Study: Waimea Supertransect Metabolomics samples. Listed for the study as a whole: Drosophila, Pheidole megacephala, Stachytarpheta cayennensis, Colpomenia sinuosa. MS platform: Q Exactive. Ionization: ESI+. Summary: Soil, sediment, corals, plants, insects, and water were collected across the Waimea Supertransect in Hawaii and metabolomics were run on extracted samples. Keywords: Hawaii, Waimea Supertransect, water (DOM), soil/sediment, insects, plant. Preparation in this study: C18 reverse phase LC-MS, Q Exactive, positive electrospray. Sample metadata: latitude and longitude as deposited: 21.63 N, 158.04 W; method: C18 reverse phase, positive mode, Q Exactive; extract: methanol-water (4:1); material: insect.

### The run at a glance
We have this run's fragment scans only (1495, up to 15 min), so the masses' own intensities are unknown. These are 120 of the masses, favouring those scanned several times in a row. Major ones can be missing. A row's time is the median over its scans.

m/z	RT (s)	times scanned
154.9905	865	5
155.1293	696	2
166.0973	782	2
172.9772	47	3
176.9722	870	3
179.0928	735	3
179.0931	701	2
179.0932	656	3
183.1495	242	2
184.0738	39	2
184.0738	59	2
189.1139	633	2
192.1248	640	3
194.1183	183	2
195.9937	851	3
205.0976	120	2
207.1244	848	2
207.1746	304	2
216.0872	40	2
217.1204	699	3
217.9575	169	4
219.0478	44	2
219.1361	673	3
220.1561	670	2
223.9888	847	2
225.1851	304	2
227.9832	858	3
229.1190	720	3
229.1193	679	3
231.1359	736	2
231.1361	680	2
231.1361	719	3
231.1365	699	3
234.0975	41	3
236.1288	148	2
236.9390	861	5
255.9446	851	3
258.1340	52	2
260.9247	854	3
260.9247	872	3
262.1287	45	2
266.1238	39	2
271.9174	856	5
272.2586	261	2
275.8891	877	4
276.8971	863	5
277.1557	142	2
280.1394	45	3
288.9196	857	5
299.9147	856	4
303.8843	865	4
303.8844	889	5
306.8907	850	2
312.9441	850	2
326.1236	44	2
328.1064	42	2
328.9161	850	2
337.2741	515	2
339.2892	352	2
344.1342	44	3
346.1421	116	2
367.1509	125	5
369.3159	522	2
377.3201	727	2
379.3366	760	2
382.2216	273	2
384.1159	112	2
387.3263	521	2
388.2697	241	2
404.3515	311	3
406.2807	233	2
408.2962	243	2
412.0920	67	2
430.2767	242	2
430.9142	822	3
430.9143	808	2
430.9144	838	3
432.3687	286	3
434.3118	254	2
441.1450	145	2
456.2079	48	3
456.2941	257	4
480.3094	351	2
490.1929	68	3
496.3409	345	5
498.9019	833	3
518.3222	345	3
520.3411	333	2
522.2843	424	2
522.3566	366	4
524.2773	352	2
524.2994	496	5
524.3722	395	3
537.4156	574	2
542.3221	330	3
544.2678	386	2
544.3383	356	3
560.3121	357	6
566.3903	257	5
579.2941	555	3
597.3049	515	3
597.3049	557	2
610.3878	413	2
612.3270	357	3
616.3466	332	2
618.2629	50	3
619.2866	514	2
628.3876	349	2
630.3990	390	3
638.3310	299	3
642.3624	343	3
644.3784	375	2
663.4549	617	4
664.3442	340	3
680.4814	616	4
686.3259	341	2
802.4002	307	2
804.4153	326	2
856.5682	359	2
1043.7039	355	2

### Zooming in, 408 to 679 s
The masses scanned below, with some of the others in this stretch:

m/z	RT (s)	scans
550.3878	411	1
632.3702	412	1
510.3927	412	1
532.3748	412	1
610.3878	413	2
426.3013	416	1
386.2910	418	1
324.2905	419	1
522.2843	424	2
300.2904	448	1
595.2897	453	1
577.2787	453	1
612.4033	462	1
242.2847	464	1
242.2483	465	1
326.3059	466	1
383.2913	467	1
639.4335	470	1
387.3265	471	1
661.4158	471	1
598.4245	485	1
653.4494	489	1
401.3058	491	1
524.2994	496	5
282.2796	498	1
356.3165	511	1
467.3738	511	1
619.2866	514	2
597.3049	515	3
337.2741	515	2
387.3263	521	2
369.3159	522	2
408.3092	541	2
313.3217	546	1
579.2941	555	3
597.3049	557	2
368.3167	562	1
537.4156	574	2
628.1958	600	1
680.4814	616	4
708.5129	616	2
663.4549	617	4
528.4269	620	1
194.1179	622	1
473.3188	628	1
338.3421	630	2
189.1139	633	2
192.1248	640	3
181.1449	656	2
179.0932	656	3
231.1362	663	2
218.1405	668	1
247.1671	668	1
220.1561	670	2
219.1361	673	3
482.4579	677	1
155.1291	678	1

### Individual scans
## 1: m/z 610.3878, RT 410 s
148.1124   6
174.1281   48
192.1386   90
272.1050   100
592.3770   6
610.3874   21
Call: Ion C33H57NO7P+; neutral C33H56NO7P, RDBE 7; structure open.

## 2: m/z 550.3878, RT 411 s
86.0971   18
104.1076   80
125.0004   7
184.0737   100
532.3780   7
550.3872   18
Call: Level 3: LPC 20:1 | C28H56NO7P | [M+H]+.

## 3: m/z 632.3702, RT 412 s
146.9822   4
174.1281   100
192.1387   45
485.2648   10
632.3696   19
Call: Low-mass fragments fit 174.1281 C12H16N+. Tentative formulas, best first: C33H56NNaO7P+ 0.12.

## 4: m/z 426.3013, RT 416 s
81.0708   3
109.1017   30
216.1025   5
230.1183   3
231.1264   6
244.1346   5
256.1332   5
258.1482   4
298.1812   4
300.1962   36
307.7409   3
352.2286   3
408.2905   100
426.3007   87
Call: Composition C27H40NO3+; not identified further.

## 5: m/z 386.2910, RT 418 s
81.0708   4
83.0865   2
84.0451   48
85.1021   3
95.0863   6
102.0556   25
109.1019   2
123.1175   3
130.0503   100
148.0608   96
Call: C21H39NO5, [M+H]+, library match (level 2). SMILES CCCCCCCCCCCCCCCC(=O)NC(CCC(=O)O)C(=O)O Branching and double-bond position are not determined by this spectrum.

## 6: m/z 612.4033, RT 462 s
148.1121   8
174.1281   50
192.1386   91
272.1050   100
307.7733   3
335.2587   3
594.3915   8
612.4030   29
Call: Formula C33H58NO7P ([M+H]+), rings plus double bonds: 6. No structure assigned.

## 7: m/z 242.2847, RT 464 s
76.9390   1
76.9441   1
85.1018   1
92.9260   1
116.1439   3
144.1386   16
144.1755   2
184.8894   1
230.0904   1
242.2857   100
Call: Composition C16H36N+; not identified further.

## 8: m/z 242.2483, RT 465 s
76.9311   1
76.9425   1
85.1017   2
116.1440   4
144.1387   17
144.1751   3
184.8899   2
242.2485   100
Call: Composition C15H32NO+; not identified further.
Chance of each structure for C15H31NO [M+H]+: N-heptyloctanamide, CCCCCCCNC(=O)CCCCCCC (0.11); N-tridecylacetamide, CCCCCCCCCCCCCNC(C)=O (0.06); N-(propan-2-yl)dodecanamide, CCCCCCCCCCCC(=O)NC(C)C (0.04); something else (0.79)

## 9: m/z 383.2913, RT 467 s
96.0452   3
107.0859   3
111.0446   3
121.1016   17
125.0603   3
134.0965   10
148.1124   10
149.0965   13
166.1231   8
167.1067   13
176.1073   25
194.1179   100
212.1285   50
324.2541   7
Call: C21H39N2O4+; most likely C21H35NO4 as [M+NH4]+. No structure assigned.

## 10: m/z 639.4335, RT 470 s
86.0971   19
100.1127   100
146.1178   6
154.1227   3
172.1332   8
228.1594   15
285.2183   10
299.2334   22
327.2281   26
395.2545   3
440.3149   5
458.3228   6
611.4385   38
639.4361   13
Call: C33H59N4O8+; most likely C33H58N4O8 as [M+H]+. No structure assigned.

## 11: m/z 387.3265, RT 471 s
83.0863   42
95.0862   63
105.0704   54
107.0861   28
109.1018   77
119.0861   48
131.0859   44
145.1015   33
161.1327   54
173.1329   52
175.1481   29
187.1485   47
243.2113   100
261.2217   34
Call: Ion formula probably C26H43O2+.

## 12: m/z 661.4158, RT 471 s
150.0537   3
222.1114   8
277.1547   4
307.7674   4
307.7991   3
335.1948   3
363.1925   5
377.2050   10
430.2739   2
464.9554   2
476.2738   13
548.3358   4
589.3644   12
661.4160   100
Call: Comes out with scan 10, and together they fit one molecule, C33H58N4O8, as [M+H]+ there and [M+Na]+ here. The ion is then C33H58N4NaO8+.
Chance of each structure for C33H58N4O8 [M+Na]+: Sporidesmolide-I, CC(C)CC1N=C(O)C(C(C)C)N=C(O)C(C(C)C)OC(=O)C(CC(C)C)N(C)C(=O)C(C(C)C)N=C(O)C(C(C)C)OC1=O (0.15); CC(C)CC1NC(=O)C(C(C)C)NC(=O)CC(C)COC(=O)C(CC(C)C)N(C)C(=O)C(C(C)C)NC(=O)C(C(C)C)OC1=O (0.14); something else (0.71)

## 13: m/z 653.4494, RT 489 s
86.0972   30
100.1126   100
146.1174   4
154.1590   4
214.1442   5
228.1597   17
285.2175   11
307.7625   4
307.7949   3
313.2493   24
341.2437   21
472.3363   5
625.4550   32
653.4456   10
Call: Losses from the precursor: CO to 625.4550. Tentatively Sporidesmolide II, CCC(C)C1N=C(O)C(C(C)C)OC(=O)C(CC(C)C)N(C)C(=O)C(C(C)C)N=C(O)C(C(C)C)OC(=O)C(CC(C)C)N=C1O or a related isomer (C34H60N4O8, [M+H]+). Likely class: Peptidomimetics.

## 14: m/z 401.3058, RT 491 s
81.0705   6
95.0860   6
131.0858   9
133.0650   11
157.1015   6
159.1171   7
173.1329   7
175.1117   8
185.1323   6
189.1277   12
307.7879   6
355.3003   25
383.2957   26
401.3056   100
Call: Composition C26H41O3+; not identified further.

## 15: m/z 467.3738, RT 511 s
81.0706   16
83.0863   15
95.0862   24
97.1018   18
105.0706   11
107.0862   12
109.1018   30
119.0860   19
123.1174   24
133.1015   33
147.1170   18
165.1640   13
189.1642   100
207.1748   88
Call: Formula only (level 4): C28H50O5, [M+H]+.

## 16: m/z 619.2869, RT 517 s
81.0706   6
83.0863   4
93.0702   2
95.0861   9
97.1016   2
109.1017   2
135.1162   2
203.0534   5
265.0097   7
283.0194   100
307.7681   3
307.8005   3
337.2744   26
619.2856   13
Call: [M+Na]+ of LPI 18:2, C27H49O12P.

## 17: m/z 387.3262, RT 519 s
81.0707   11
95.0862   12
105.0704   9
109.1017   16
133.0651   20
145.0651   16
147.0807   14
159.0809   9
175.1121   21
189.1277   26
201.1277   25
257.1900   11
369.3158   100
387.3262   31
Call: Composition C26H43O2+; not identified further.

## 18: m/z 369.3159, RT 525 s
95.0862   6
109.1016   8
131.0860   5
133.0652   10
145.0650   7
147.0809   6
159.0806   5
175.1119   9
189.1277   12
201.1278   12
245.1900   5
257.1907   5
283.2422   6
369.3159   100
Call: Composition C26H41O+; not identified further. Another ion of the same compound would help confirm this.

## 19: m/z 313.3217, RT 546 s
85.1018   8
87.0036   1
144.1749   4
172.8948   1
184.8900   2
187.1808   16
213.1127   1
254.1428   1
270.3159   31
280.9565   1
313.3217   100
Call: Losses from the precursor: HNCO to 270.3159. Tentatively octadecylurea, CCCCCCCCCCCCCCCCCCNC(N)=O or a related isomer (C19H40N2O, [M+H]+).

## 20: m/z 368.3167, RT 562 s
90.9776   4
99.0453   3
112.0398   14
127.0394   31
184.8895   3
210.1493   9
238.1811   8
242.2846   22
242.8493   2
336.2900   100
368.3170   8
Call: Ion formula probably C22H42NO3+.

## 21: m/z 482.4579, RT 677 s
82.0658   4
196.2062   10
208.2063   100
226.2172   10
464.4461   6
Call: Tentatively the lipid Cer 30:1;O2 (C30H59NO3, [M+H]+).

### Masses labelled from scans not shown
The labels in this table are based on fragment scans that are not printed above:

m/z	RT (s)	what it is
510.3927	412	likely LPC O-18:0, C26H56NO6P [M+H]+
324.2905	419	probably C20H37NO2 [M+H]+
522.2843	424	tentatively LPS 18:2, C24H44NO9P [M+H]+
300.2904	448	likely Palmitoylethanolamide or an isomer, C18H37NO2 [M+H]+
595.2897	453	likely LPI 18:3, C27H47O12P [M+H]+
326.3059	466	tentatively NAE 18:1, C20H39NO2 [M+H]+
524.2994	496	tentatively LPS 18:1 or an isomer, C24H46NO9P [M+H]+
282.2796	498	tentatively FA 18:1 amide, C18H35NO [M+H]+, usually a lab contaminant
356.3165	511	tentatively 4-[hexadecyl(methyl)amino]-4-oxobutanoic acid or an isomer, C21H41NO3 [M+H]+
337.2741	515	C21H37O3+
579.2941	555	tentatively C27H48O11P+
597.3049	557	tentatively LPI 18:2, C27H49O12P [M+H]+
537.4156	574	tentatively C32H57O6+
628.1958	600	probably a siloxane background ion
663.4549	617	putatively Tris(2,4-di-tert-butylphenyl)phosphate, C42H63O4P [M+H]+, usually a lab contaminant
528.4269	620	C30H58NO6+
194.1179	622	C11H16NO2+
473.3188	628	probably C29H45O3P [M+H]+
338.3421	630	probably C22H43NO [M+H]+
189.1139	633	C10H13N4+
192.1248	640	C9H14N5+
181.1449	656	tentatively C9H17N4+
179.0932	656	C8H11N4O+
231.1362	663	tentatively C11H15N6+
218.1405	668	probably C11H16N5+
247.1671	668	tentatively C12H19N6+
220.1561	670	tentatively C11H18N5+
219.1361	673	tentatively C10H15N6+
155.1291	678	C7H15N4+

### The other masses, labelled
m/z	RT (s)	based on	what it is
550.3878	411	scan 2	LPC 20:1, C28H56NO7P [M+H]+
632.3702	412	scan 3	unlabelled
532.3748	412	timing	probably [M+Na]+ of the molecule that gives 510.3927 (likely LPC O-18:0)
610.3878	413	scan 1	C33H57NO7P+
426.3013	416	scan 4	C27H40NO3+
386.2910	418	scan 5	putatively CCCCCCCCCCCCCCCC(=O)NC(CCC(=O)O)C(=O)O or an isomer, C21H39NO5 [M+H]+
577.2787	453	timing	probably [M+H-H2O]+ of the molecule that gives 595.2897 (likely LPI 18:3)
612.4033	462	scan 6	probably C33H58NO7P [M+H]+
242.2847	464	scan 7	probably C16H36N+
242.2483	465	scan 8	C15H32NO+
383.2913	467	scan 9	probably C21H35NO4 [M+NH4]+
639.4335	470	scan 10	probably C33H58N4O8 [M+H]+
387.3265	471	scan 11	tentatively C26H43O2+
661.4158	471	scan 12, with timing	probably [M+Na]+ of the molecule that gives 639.4335 (C33H58N4O8)
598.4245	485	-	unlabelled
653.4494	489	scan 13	tentatively Sporidesmolide II or an isomer, C34H60N4O8 [M+H]+
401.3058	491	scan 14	C26H41O3+
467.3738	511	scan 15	probably C28H50O5 [M+H]+
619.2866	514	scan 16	LPI 18:2, C27H49O12P [M+Na]+
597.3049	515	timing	probably [M+H]+ of the molecule that gives 619.2866 (LPI 18:2)
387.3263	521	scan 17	C26H43O2+
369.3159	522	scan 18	probably C26H41O+
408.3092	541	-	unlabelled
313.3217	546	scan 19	tentatively octadecylurea or an isomer, C19H40N2O [M+H]+, usually a lab contaminant
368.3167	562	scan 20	tentatively C22H42NO3+
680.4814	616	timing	probably [M+NH4]+ of the molecule that gives 663.4549 (putatively Tris(2,4-di-tert-butylphenyl)phosphate), usually a lab contaminant
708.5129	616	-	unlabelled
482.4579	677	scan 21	tentatively Cer 30:1;O2, C30H59NO3 [M+H]+

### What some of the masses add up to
- At 412 s, 2 masses probably come from one molecule, likely LPC O-18:0 (C26H56NO6P): 510.3927 [M+H]+ and 532.3748 [M+Na]+.
- At 453 s, 2 masses probably come from one molecule, likely LPI 18:3 (C27H47O12P): 595.2897 [M+H]+ and 577.2787 [M+H-H2O]+.
- At 470 s, 2 masses probably come from one molecule, C33H58N4O8: 639.4335 [M+H]+ and 661.4158 [M+Na]+.
- At 514 s, 2 masses probably come from one molecule, LPI 18:2 (C27H49O12P): 619.2866 [M+Na]+ and 597.3049 [M+H]+.
- At 617 s, 2 masses probably come from one molecule, putatively Tris(2,4-di-tert-butylphenyl)phosphate (C42H63O4P), usually a lab contaminant: 663.4549 [M+H]+ and 680.4814 [M+NH4]+.